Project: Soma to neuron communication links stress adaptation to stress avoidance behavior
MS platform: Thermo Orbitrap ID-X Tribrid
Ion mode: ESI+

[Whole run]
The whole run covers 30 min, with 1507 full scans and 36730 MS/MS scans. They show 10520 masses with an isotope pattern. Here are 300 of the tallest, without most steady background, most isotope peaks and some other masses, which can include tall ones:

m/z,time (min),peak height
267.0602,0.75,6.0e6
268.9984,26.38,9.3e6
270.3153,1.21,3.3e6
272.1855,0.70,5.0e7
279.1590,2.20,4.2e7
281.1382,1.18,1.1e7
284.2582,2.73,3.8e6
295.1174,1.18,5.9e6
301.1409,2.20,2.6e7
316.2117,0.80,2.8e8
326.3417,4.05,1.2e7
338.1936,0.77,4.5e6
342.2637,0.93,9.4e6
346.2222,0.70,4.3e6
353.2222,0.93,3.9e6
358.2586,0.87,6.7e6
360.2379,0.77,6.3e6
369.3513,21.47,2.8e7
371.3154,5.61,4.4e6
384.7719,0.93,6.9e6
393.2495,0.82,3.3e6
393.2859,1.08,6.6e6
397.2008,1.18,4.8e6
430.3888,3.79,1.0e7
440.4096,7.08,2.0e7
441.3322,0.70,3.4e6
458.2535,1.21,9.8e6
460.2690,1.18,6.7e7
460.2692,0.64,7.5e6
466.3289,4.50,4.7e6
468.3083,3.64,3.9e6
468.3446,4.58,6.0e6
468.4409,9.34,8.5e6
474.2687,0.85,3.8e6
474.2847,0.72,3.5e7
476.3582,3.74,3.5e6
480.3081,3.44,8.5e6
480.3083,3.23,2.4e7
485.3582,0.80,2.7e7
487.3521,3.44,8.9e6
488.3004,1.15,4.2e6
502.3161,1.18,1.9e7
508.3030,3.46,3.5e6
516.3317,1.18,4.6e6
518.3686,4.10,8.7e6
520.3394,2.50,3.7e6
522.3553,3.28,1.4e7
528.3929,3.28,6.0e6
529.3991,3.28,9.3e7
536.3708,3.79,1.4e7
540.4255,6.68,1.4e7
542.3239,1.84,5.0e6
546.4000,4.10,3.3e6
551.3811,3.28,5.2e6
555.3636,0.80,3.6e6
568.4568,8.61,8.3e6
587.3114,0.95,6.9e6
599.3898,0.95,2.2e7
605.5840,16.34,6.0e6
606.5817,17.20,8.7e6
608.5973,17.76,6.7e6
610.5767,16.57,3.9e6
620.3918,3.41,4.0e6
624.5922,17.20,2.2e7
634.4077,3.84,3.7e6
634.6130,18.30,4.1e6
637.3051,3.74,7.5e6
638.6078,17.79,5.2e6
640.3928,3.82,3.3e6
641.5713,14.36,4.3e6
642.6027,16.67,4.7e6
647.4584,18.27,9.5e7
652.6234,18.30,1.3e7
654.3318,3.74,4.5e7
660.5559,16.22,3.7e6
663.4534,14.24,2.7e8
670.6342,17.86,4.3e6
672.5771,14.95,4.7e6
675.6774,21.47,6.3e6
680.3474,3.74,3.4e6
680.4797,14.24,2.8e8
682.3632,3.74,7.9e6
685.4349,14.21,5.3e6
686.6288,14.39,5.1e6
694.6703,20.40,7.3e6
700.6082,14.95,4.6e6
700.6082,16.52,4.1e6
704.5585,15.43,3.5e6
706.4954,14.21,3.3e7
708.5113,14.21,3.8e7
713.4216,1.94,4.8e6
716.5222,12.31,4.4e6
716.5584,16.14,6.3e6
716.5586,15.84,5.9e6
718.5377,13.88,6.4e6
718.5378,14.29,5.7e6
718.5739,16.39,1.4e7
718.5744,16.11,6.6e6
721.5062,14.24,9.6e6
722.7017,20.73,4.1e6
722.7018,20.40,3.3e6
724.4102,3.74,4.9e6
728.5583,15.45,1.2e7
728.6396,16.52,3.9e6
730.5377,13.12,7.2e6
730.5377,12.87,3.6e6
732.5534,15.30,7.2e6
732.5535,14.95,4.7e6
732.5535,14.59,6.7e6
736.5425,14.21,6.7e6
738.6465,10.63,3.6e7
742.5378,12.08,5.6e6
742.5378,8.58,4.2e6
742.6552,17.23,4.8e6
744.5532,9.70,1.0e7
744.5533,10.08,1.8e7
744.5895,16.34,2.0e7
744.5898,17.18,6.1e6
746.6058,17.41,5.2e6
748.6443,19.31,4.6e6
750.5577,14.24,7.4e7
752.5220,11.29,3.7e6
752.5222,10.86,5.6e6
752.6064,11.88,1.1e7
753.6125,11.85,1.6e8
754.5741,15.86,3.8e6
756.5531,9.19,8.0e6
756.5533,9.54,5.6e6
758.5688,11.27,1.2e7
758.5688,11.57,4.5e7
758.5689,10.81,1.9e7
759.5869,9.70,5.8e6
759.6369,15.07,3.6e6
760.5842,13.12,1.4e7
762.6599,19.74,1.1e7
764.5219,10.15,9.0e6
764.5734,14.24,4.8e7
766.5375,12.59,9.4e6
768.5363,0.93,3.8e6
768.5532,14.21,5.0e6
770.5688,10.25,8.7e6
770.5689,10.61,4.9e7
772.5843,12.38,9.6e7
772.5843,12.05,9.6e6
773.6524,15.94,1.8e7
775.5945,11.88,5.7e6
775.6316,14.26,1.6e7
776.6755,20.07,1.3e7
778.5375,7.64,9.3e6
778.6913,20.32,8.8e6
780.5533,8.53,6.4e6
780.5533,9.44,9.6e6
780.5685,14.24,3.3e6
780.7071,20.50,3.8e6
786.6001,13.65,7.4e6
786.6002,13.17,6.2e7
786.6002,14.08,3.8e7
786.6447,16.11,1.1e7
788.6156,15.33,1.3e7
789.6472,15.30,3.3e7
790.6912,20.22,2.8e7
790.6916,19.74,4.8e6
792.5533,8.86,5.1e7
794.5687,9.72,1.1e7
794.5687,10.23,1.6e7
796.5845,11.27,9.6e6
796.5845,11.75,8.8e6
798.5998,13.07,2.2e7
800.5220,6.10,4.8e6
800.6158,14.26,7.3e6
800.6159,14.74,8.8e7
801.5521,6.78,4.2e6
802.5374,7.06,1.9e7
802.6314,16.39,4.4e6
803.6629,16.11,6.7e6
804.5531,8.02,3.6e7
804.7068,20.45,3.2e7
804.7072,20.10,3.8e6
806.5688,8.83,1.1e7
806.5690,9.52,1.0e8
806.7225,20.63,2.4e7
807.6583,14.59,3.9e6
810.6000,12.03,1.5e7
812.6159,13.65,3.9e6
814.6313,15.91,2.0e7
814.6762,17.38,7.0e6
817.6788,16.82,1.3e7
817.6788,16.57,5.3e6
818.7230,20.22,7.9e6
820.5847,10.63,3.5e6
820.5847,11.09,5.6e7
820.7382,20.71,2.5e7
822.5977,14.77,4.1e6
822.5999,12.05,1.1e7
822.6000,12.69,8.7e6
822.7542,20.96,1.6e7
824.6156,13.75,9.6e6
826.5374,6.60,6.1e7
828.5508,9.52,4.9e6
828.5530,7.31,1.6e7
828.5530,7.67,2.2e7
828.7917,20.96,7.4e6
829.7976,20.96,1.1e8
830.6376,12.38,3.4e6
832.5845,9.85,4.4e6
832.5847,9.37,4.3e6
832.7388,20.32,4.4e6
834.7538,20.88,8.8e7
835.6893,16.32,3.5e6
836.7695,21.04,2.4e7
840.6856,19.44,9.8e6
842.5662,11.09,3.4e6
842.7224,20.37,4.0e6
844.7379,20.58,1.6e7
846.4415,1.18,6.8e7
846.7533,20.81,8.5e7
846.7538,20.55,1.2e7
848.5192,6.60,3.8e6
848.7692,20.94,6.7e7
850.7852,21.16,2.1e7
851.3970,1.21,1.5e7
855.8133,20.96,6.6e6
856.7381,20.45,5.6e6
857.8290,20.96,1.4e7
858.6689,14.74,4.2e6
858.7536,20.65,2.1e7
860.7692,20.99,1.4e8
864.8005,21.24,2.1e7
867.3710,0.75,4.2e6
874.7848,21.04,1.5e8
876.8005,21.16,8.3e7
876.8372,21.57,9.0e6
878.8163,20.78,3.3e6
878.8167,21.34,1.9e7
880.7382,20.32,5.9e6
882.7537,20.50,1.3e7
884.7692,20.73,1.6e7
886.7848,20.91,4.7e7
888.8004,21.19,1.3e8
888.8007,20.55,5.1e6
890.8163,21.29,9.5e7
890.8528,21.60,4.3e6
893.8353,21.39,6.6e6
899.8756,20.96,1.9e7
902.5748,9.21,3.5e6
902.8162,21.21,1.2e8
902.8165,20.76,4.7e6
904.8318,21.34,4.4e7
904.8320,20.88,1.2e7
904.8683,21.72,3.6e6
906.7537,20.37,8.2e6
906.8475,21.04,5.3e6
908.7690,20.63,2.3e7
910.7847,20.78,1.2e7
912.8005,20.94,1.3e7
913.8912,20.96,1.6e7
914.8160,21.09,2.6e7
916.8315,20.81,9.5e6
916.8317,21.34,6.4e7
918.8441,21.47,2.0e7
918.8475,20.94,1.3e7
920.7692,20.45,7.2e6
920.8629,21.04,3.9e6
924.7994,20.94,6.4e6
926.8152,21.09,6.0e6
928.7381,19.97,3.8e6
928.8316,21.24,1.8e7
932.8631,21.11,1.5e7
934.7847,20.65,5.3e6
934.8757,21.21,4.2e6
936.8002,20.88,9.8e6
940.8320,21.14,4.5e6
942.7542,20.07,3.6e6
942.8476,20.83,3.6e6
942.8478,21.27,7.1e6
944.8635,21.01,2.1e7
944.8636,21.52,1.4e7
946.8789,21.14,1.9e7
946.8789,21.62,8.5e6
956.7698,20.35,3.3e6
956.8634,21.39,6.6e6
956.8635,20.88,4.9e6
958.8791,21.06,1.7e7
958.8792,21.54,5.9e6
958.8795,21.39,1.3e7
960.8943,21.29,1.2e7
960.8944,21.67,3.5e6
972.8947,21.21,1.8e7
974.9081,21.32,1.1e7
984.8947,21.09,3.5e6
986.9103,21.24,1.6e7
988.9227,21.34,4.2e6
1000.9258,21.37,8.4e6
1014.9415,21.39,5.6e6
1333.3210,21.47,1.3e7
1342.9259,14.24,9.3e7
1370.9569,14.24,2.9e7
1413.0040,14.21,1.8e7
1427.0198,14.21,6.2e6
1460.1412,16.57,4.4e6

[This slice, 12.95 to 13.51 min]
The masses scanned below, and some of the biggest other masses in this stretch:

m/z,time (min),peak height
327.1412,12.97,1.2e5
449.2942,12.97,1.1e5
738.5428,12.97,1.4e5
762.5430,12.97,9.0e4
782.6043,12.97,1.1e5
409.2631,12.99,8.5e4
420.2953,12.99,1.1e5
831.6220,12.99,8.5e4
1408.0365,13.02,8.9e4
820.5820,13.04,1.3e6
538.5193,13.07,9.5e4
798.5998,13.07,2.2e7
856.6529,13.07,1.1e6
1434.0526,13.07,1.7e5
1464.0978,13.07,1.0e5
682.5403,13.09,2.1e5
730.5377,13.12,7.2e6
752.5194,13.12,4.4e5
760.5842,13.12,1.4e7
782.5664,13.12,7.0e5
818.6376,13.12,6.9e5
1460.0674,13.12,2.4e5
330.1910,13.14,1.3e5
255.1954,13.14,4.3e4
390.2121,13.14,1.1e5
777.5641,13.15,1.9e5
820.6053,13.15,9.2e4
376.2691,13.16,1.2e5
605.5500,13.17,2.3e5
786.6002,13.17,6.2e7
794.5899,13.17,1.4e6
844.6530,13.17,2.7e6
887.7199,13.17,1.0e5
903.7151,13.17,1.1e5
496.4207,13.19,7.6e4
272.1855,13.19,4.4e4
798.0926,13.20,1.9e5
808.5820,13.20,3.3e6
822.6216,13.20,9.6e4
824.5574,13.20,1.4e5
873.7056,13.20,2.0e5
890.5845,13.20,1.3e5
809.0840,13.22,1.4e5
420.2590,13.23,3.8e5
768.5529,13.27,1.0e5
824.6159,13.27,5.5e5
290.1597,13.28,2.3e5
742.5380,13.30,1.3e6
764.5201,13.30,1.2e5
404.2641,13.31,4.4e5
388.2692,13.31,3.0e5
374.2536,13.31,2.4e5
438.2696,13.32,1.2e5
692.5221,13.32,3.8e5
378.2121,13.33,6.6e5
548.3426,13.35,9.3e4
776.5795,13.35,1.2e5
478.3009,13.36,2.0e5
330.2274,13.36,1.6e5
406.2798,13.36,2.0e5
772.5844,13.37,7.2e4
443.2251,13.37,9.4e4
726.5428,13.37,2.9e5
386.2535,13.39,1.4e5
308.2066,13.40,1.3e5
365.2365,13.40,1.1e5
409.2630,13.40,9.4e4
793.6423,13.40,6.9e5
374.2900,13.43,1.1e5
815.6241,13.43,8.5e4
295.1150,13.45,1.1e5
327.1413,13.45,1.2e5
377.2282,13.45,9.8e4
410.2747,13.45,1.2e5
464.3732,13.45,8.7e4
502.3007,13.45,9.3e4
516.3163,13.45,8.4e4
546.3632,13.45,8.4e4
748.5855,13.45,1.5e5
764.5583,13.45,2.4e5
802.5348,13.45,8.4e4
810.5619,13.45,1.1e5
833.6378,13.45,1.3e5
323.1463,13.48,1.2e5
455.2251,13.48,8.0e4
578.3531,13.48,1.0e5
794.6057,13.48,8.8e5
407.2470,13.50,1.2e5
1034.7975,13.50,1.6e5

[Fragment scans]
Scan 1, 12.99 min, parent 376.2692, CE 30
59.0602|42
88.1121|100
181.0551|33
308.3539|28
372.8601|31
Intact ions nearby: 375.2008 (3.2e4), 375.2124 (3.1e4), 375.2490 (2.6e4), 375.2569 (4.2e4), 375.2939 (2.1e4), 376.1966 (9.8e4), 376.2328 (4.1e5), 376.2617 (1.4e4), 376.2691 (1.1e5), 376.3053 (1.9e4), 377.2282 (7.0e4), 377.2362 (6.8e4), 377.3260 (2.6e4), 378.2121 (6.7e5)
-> Best ion formula, uncertain: C19H38NO6+. This ion alone may not settle the call. Some main peaks are unassigned, so the spectrum may be mixed. The spectrum may be mixed.

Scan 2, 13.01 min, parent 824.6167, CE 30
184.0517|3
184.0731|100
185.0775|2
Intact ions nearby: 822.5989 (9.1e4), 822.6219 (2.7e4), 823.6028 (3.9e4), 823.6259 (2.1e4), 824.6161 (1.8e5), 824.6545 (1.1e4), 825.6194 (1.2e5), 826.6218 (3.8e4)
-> Best ion formula, uncertain: C47H87NO8P+.

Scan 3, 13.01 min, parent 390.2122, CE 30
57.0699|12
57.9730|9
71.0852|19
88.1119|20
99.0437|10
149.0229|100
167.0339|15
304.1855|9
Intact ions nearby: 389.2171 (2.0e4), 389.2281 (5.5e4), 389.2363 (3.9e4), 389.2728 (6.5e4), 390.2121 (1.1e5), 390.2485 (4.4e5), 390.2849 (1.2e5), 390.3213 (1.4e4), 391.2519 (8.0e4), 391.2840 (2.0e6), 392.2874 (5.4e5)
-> By mass alone: 99.0437 C5H7O2+, 88.1119 C5H14N+, 71.0852 C5H11+, 57.0699 C4H9+. Formula: undetermined. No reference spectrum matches. The spectrum may be mixed.

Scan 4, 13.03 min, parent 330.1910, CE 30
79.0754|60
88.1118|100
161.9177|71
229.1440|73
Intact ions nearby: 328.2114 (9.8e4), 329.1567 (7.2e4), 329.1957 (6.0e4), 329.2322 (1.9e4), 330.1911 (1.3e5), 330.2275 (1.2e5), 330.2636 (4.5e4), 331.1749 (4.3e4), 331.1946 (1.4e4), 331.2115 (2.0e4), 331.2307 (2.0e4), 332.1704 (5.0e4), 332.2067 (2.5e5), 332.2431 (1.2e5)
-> Best ion formula, uncertain: C16H28NO6+. The spectrum may be mixed.
Chance of each structure for C16H27NO6 [M+H]+:
  26% Gabapentin enacarbil, CC(OC(=O)NCC1(CC(=O)O)CCCCC1)OC(=O)C(C)C
  74% not listed

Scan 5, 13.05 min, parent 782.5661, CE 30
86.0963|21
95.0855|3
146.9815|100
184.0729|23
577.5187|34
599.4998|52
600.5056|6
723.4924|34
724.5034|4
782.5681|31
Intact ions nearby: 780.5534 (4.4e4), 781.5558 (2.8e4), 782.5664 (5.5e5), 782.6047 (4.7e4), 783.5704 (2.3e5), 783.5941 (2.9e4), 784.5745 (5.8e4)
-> [M+Na]+ of PC 34:1, C42H82NO8P.

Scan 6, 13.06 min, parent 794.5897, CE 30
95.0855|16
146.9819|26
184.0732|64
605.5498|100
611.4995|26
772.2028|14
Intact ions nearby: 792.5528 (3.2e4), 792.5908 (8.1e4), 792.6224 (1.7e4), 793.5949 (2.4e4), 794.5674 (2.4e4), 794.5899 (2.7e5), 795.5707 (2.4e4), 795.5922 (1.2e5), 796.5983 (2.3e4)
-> The ion is C42H85NO10P+. Class: Glycerophospholipids. This scan alone may not settle the call.

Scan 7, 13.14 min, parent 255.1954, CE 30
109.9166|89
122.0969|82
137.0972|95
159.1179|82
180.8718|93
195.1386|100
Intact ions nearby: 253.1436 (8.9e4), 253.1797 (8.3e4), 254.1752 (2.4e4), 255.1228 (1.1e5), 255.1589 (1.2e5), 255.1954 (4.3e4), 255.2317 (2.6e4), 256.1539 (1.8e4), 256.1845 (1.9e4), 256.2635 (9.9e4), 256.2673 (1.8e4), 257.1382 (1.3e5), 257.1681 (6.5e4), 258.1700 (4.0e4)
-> Best ion formula, uncertain: C15H27O3+. The spectrum may be mixed.

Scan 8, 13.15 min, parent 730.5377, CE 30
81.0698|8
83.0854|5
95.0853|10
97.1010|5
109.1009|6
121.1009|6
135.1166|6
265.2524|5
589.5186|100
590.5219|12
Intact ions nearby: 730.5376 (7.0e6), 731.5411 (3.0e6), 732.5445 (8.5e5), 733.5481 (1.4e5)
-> PE 35:2, C40H76NO8P, [M+H]+; phosphatidylethanolamine by its class-specific fragments.

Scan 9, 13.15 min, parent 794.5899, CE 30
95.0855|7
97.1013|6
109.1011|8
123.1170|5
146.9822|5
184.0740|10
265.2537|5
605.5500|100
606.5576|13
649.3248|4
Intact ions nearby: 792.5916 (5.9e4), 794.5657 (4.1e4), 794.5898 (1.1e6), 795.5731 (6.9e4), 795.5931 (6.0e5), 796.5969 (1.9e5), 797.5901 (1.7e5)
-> C42H85NO10P+; most likely C42H81O10P as [M+NH4]+. No structure assigned.

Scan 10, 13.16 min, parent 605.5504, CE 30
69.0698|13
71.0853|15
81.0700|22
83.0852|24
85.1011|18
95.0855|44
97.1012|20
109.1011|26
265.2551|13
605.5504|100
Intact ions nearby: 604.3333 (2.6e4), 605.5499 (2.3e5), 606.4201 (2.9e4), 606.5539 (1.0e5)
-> Elutes with scan 9, whose fragments include this mass, so it may be a piece formed before the scan. Without that clue: The ion is C39H73O4+.

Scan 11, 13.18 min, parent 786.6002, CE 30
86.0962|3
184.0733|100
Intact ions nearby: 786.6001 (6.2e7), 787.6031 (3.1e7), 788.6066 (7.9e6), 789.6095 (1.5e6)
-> The ion is C44H85NO8P+. Class: Glycerophospholipids.

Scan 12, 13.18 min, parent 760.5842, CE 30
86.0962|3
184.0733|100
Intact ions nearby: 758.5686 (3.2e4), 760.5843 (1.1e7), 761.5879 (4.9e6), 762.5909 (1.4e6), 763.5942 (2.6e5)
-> C42H83NO8P+; most likely C42H82NO8P as [M+H]+. No structure assigned. Class: Glycerophospholipids.

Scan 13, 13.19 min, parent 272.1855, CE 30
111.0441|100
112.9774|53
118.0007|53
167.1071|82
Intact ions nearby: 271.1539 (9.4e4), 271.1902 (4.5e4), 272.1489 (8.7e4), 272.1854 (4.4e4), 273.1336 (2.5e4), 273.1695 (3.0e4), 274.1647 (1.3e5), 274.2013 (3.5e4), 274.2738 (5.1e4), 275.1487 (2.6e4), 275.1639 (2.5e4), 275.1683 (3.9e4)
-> The ion is C14H26NO4+.

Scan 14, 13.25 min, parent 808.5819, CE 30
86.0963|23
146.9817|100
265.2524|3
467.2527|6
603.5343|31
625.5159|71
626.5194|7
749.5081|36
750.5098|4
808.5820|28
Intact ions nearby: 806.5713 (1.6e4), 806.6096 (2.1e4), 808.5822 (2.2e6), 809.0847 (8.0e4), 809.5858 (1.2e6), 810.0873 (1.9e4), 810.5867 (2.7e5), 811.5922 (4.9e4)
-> The ion is C44H84NNaO8P+. Class: Glycerophospholipids.

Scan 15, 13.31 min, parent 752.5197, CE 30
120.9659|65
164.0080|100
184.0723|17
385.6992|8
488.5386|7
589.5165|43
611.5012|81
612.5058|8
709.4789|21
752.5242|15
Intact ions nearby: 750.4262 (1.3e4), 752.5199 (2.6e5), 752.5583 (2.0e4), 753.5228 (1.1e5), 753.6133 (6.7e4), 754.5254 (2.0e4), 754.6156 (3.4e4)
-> The ion is C40H76NNaO8P+. Class: Glycerophospholipids.

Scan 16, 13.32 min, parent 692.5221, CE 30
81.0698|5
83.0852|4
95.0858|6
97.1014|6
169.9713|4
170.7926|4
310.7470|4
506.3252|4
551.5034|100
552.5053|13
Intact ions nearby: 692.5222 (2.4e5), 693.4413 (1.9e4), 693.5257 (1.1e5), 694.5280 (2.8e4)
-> Fragments are those of a phosphatidylethanolamine. Mass fits PE 32:0, C37H74NO8P, as [M+H]+.

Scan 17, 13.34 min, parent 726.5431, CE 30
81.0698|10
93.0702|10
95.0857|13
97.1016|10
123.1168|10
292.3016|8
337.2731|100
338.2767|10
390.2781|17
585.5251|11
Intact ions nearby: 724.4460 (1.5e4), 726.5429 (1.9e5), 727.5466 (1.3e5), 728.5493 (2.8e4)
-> C41H77NO7P+; most likely C41H76NO7P as [M+H]+. No structure assigned.

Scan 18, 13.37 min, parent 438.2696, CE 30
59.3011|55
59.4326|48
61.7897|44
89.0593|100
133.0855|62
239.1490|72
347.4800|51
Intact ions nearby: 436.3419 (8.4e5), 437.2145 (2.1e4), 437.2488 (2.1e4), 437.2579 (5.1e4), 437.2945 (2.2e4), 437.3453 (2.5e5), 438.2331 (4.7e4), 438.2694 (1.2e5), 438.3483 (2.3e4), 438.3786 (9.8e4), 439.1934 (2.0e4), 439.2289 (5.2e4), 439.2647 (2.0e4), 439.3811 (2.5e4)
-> Best ion formula, uncertain: C20H40NO9+. The call may need more than this one scan. The spectrum may be mixed.

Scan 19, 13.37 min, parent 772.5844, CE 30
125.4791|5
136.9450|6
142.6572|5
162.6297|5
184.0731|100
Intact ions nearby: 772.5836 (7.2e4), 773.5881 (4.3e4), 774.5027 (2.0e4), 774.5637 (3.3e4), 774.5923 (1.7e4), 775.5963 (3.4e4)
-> C43H83NO8P+; most likely C43H82NO8P as [M+H]+. No structure assigned. This scan alone may not settle the call.

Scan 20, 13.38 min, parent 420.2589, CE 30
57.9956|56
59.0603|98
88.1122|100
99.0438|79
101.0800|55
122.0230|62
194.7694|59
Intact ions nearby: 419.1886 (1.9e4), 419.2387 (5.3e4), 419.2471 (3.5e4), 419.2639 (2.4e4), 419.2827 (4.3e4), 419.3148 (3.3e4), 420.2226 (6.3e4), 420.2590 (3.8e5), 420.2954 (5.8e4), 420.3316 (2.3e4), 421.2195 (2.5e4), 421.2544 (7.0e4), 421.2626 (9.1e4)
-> Best ion formula, uncertain: C20H38NO8+.

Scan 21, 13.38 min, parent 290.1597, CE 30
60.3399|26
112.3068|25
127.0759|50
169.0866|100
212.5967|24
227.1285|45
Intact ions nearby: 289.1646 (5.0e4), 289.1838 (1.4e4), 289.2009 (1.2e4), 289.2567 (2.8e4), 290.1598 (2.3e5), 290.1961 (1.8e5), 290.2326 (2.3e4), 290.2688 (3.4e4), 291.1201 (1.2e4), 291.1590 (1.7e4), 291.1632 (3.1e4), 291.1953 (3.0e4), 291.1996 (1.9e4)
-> Best ion formula, uncertain: C13H24NO6+. This scan alone may not settle the call. The spectrum may be mixed.
Chance of each structure for C13H23NO6 [M+H]+:
  15% diethyl 2-[(2S)-4-methyl-1-nitropentan-2-yl]propanedioate, CCOC(=O)C(C(=O)OCC)C(CC(C)C)C[N+](=O)[O-]
  85% not listed

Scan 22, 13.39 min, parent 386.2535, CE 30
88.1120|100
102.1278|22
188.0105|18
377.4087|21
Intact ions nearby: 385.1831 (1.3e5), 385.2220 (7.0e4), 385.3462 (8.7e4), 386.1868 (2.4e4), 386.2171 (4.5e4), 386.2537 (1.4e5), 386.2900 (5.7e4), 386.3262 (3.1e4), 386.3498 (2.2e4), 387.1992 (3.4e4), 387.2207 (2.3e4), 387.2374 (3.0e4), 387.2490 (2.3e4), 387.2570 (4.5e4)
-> Best ion formula, uncertain: C20H36NO6+. This scan alone may not settle the call. The spectrum may be mixed.

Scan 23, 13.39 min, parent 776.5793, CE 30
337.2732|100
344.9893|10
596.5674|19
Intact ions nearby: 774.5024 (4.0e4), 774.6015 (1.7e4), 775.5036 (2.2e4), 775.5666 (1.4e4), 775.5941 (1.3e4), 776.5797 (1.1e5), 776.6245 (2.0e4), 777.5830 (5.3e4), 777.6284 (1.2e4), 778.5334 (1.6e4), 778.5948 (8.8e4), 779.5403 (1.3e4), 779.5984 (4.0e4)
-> Best ion formula, uncertain: C42H83NO9P+.

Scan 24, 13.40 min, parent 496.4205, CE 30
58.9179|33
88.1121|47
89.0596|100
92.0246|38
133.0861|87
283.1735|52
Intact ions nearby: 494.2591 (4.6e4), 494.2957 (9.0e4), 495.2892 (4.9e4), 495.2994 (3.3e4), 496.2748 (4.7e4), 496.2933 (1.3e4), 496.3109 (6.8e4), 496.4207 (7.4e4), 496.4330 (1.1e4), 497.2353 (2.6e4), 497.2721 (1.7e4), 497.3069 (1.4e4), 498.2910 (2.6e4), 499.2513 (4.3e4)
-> Best ion formula, uncertain: C26H58NO7+. The spectrum may be mixed.

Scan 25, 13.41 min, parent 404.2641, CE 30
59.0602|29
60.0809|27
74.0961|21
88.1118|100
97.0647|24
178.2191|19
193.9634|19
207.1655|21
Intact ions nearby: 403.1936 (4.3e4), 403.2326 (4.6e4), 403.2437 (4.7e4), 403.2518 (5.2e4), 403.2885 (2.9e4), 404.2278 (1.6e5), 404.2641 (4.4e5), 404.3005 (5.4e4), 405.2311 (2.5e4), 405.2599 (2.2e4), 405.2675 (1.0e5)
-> Best ion formula, uncertain: C20H38NO7+. This ion alone may not settle the call.

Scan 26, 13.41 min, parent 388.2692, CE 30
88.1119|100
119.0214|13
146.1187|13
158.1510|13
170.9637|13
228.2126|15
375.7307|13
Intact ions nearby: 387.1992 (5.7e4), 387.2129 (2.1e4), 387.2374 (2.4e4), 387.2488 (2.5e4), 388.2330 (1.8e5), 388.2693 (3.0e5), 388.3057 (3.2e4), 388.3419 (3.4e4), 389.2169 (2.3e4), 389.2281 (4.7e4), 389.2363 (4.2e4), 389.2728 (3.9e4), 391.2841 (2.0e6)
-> Best ion formula, uncertain: C20H38NO6+. This ion alone may not settle the call.

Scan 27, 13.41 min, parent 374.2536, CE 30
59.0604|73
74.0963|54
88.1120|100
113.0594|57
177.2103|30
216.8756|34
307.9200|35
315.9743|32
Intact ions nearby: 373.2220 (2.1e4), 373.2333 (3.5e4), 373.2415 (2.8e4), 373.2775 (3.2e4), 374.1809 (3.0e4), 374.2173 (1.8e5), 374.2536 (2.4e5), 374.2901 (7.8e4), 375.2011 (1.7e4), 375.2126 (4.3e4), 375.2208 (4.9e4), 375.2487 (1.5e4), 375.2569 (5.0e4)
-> Best ion formula, uncertain: C19H36NO6+. This scan alone may not settle the call. The spectrum may be mixed.

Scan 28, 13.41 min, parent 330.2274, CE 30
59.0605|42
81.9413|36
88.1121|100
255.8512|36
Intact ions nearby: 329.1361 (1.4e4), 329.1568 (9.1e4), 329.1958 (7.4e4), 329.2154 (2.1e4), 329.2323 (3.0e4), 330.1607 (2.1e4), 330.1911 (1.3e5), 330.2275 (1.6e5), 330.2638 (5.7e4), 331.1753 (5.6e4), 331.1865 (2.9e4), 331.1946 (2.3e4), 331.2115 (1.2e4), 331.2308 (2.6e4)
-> Best ion formula, uncertain: C17H32NO5+. Some main peaks are unassigned, so the spectrum may be mixed. The spectrum may be mixed.

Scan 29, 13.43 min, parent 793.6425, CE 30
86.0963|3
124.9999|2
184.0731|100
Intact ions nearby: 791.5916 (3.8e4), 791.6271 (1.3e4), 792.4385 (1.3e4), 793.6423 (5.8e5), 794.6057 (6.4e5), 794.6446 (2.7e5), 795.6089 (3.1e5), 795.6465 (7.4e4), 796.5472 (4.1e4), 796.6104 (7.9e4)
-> C43H90N2O8P+; most likely C43H86NO8P as [M+NH4]+. No structure assigned.

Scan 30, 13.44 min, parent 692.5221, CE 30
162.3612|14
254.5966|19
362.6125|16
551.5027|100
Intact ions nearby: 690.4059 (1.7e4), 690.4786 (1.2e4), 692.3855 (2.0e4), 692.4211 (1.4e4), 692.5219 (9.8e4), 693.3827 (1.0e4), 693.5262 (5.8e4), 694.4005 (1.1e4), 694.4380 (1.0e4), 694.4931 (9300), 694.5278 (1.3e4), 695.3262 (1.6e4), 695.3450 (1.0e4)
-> Precursor loses C2H8NO4P to 551.5027. The ion is C37H75NO8P+. Class: Glycerophospholipids. This scan alone may not settle the call.

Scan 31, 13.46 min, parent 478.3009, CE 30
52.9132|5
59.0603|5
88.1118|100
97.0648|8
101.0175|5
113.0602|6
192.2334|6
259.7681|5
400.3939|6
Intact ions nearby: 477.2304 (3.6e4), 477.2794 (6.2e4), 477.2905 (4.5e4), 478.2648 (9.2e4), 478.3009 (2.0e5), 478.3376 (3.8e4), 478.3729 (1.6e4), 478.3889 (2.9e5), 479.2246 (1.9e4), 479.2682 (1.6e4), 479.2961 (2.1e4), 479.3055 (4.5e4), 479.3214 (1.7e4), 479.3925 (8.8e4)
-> By mass alone: 97.0648 C6H9O+, 88.1118 C5H14N+, 59.0603 C2H7N2+. Candidate ion formulas, none certain: C23H44NO9+ 0.45. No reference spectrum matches. The spectrum may be mixed.

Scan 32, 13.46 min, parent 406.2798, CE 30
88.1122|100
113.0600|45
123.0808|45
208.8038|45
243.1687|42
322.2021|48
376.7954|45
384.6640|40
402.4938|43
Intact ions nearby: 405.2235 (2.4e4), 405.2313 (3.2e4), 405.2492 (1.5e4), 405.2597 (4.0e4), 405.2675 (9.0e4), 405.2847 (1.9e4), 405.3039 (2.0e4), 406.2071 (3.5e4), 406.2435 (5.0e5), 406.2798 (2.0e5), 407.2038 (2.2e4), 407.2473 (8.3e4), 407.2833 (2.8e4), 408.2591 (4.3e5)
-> Best ion formula, uncertain: C20H40NO7+. This scan alone may not settle the call. The spectrum may be mixed.

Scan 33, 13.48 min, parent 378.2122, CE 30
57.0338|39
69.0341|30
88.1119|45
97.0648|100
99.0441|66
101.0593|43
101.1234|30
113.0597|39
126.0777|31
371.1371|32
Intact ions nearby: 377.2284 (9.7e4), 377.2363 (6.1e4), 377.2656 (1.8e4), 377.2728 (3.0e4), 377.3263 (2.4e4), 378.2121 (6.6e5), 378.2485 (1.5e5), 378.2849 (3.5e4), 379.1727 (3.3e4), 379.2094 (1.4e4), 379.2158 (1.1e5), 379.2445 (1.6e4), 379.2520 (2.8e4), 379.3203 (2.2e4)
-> The ion is C17H32NO8+. This scan alone may not settle the call.

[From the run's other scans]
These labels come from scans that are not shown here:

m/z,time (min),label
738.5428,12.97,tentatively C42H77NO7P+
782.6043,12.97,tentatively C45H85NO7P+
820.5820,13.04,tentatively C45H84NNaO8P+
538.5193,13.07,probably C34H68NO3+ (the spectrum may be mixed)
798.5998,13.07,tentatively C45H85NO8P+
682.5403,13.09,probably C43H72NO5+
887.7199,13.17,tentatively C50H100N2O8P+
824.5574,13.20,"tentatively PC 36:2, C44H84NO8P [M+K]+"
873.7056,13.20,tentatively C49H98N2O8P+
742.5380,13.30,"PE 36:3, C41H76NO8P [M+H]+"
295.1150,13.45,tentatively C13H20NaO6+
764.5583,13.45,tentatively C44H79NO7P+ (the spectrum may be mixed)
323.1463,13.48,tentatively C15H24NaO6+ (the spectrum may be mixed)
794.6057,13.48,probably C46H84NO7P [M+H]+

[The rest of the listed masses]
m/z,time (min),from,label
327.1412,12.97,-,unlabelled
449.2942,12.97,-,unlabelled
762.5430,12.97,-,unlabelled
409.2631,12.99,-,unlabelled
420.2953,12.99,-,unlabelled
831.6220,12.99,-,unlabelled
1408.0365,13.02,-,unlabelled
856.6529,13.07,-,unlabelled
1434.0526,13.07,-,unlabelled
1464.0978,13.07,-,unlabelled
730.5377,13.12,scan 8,"PE 35:2, C40H76NO8P [M+H]+"
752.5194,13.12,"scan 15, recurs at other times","C40H76NNaO8P+ (perhaps background, or a peak's tail)"
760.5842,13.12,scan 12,probably C42H82NO8P [M+H]+
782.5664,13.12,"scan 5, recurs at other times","PC 34:1, C42H82NO8P [M+Na]+ (perhaps background, or a peak's tail)"
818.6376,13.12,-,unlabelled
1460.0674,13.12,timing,probably [2M+H]+ of the molecule that gives 730.5377 (PE 35:2)
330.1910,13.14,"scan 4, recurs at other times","tentatively C16H28NO6+ (the spectrum may be mixed) (perhaps background, or a peak's tail)"
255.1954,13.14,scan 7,tentatively C15H27O3+ (the spectrum may be mixed)
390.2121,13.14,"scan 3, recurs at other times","unlabelled (perhaps background, or a peak's tail)"
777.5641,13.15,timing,probably [M+H]+ of the molecule that gives 794.5899 (C42H81O10P)
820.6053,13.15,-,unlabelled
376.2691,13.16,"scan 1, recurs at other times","tentatively C19H38NO6+ (the spectrum may be mixed) (perhaps background, or a peak's tail)"
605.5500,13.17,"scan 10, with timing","C39H73O4+, probably an in-source fragment of the molecule that gives 794.5899 (C42H81O10P)"
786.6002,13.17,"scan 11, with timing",probably [M+H]+ of the molecule that gives 824.5574 (tentatively PC 36:2)
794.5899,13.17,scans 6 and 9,probably C42H81O10P [M+NH4]+
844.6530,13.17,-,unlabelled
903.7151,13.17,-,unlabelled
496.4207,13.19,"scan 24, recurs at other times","tentatively C26H58NO7+ (the spectrum may be mixed) (perhaps background, or a peak's tail)"
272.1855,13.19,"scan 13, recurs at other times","C14H26NO4+ (perhaps background, or a peak's tail)"
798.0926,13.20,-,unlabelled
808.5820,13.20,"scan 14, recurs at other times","C44H84NNaO8P+ (perhaps background, or a peak's tail)"
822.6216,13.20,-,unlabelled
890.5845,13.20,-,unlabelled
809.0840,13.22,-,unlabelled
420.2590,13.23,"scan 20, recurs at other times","tentatively C20H38NO8+ (perhaps background, or a peak's tail)"
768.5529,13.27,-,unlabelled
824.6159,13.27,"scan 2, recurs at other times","tentatively C47H87NO8P+ (perhaps background, or a peak's tail)"
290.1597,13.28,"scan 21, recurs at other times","tentatively C13H24NO6+ (the spectrum may be mixed) (perhaps background, or a peak's tail)"
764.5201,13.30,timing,probably [M+Na]+ of the molecule that gives 742.5380 (PE 36:3)
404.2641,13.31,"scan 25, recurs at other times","tentatively C20H38NO7+ (perhaps background, or a peak's tail)"
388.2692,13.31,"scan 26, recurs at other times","tentatively C20H38NO6+ (perhaps background, or a peak's tail)"
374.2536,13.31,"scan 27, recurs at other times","tentatively C19H36NO6+ (the spectrum may be mixed) (perhaps background, or a peak's tail)"
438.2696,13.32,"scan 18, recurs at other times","tentatively C20H40NO9+ (the spectrum may be mixed) (perhaps background, or a peak's tail)"
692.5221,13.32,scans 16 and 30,"PE 32:0, C37H74NO8P [M+H]+"
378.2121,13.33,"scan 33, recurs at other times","probably C17H32NO8+ (perhaps background, or a peak's tail)"
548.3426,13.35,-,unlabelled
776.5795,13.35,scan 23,tentatively C42H83NO9P+
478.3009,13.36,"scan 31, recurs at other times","unlabelled (perhaps background, or a peak's tail)"
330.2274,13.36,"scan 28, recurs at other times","tentatively C17H32NO5+ (the spectrum may be mixed) (perhaps background, or a peak's tail)"
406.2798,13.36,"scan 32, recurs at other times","tentatively C20H40NO7+ (the spectrum may be mixed) (perhaps background, or a peak's tail)"
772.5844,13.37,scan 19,probably C43H82NO8P [M+H]+
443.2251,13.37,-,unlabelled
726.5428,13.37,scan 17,probably C41H76NO7P [M+H]+
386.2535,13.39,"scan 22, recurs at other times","tentatively C20H36NO6+ (the spectrum may be mixed) (perhaps background, or a peak's tail)"
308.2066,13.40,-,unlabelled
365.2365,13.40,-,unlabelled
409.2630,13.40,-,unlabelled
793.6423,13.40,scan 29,probably C43H86NO8P [M+NH4]+
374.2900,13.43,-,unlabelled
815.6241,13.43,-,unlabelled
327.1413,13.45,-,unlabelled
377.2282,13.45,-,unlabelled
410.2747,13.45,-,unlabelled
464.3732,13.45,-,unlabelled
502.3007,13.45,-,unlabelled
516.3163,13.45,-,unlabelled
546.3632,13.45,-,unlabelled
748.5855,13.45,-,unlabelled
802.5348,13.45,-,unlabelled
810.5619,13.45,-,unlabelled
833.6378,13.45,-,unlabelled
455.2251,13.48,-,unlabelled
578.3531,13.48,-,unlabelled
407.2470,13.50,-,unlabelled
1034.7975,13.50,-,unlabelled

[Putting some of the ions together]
- At 13.12 min, 2 masses probably come from one molecule, PE 35:2 (C40H76NO8P): 730.5377 [M+H]+ and 1460.0674 [2M+H]+.
- At 13.17 min, 3 masses probably come from one molecule, C42H81O10P: 794.5899 [M+NH4]+, 777.5641 [M+H]+ and 605.5500 fragment.
- At 13.20 min, 2 masses probably come from one molecule, tentatively PC 36:2 (C44H84NO8P): 824.5574 [M+K]+ and 786.6002 [M+H]+.
- At 13.30 min, 2 masses probably come from one molecule, PE 36:3 (C41H76NO8P): 742.5380 [M+H]+ and 764.5201 [M+Na]+.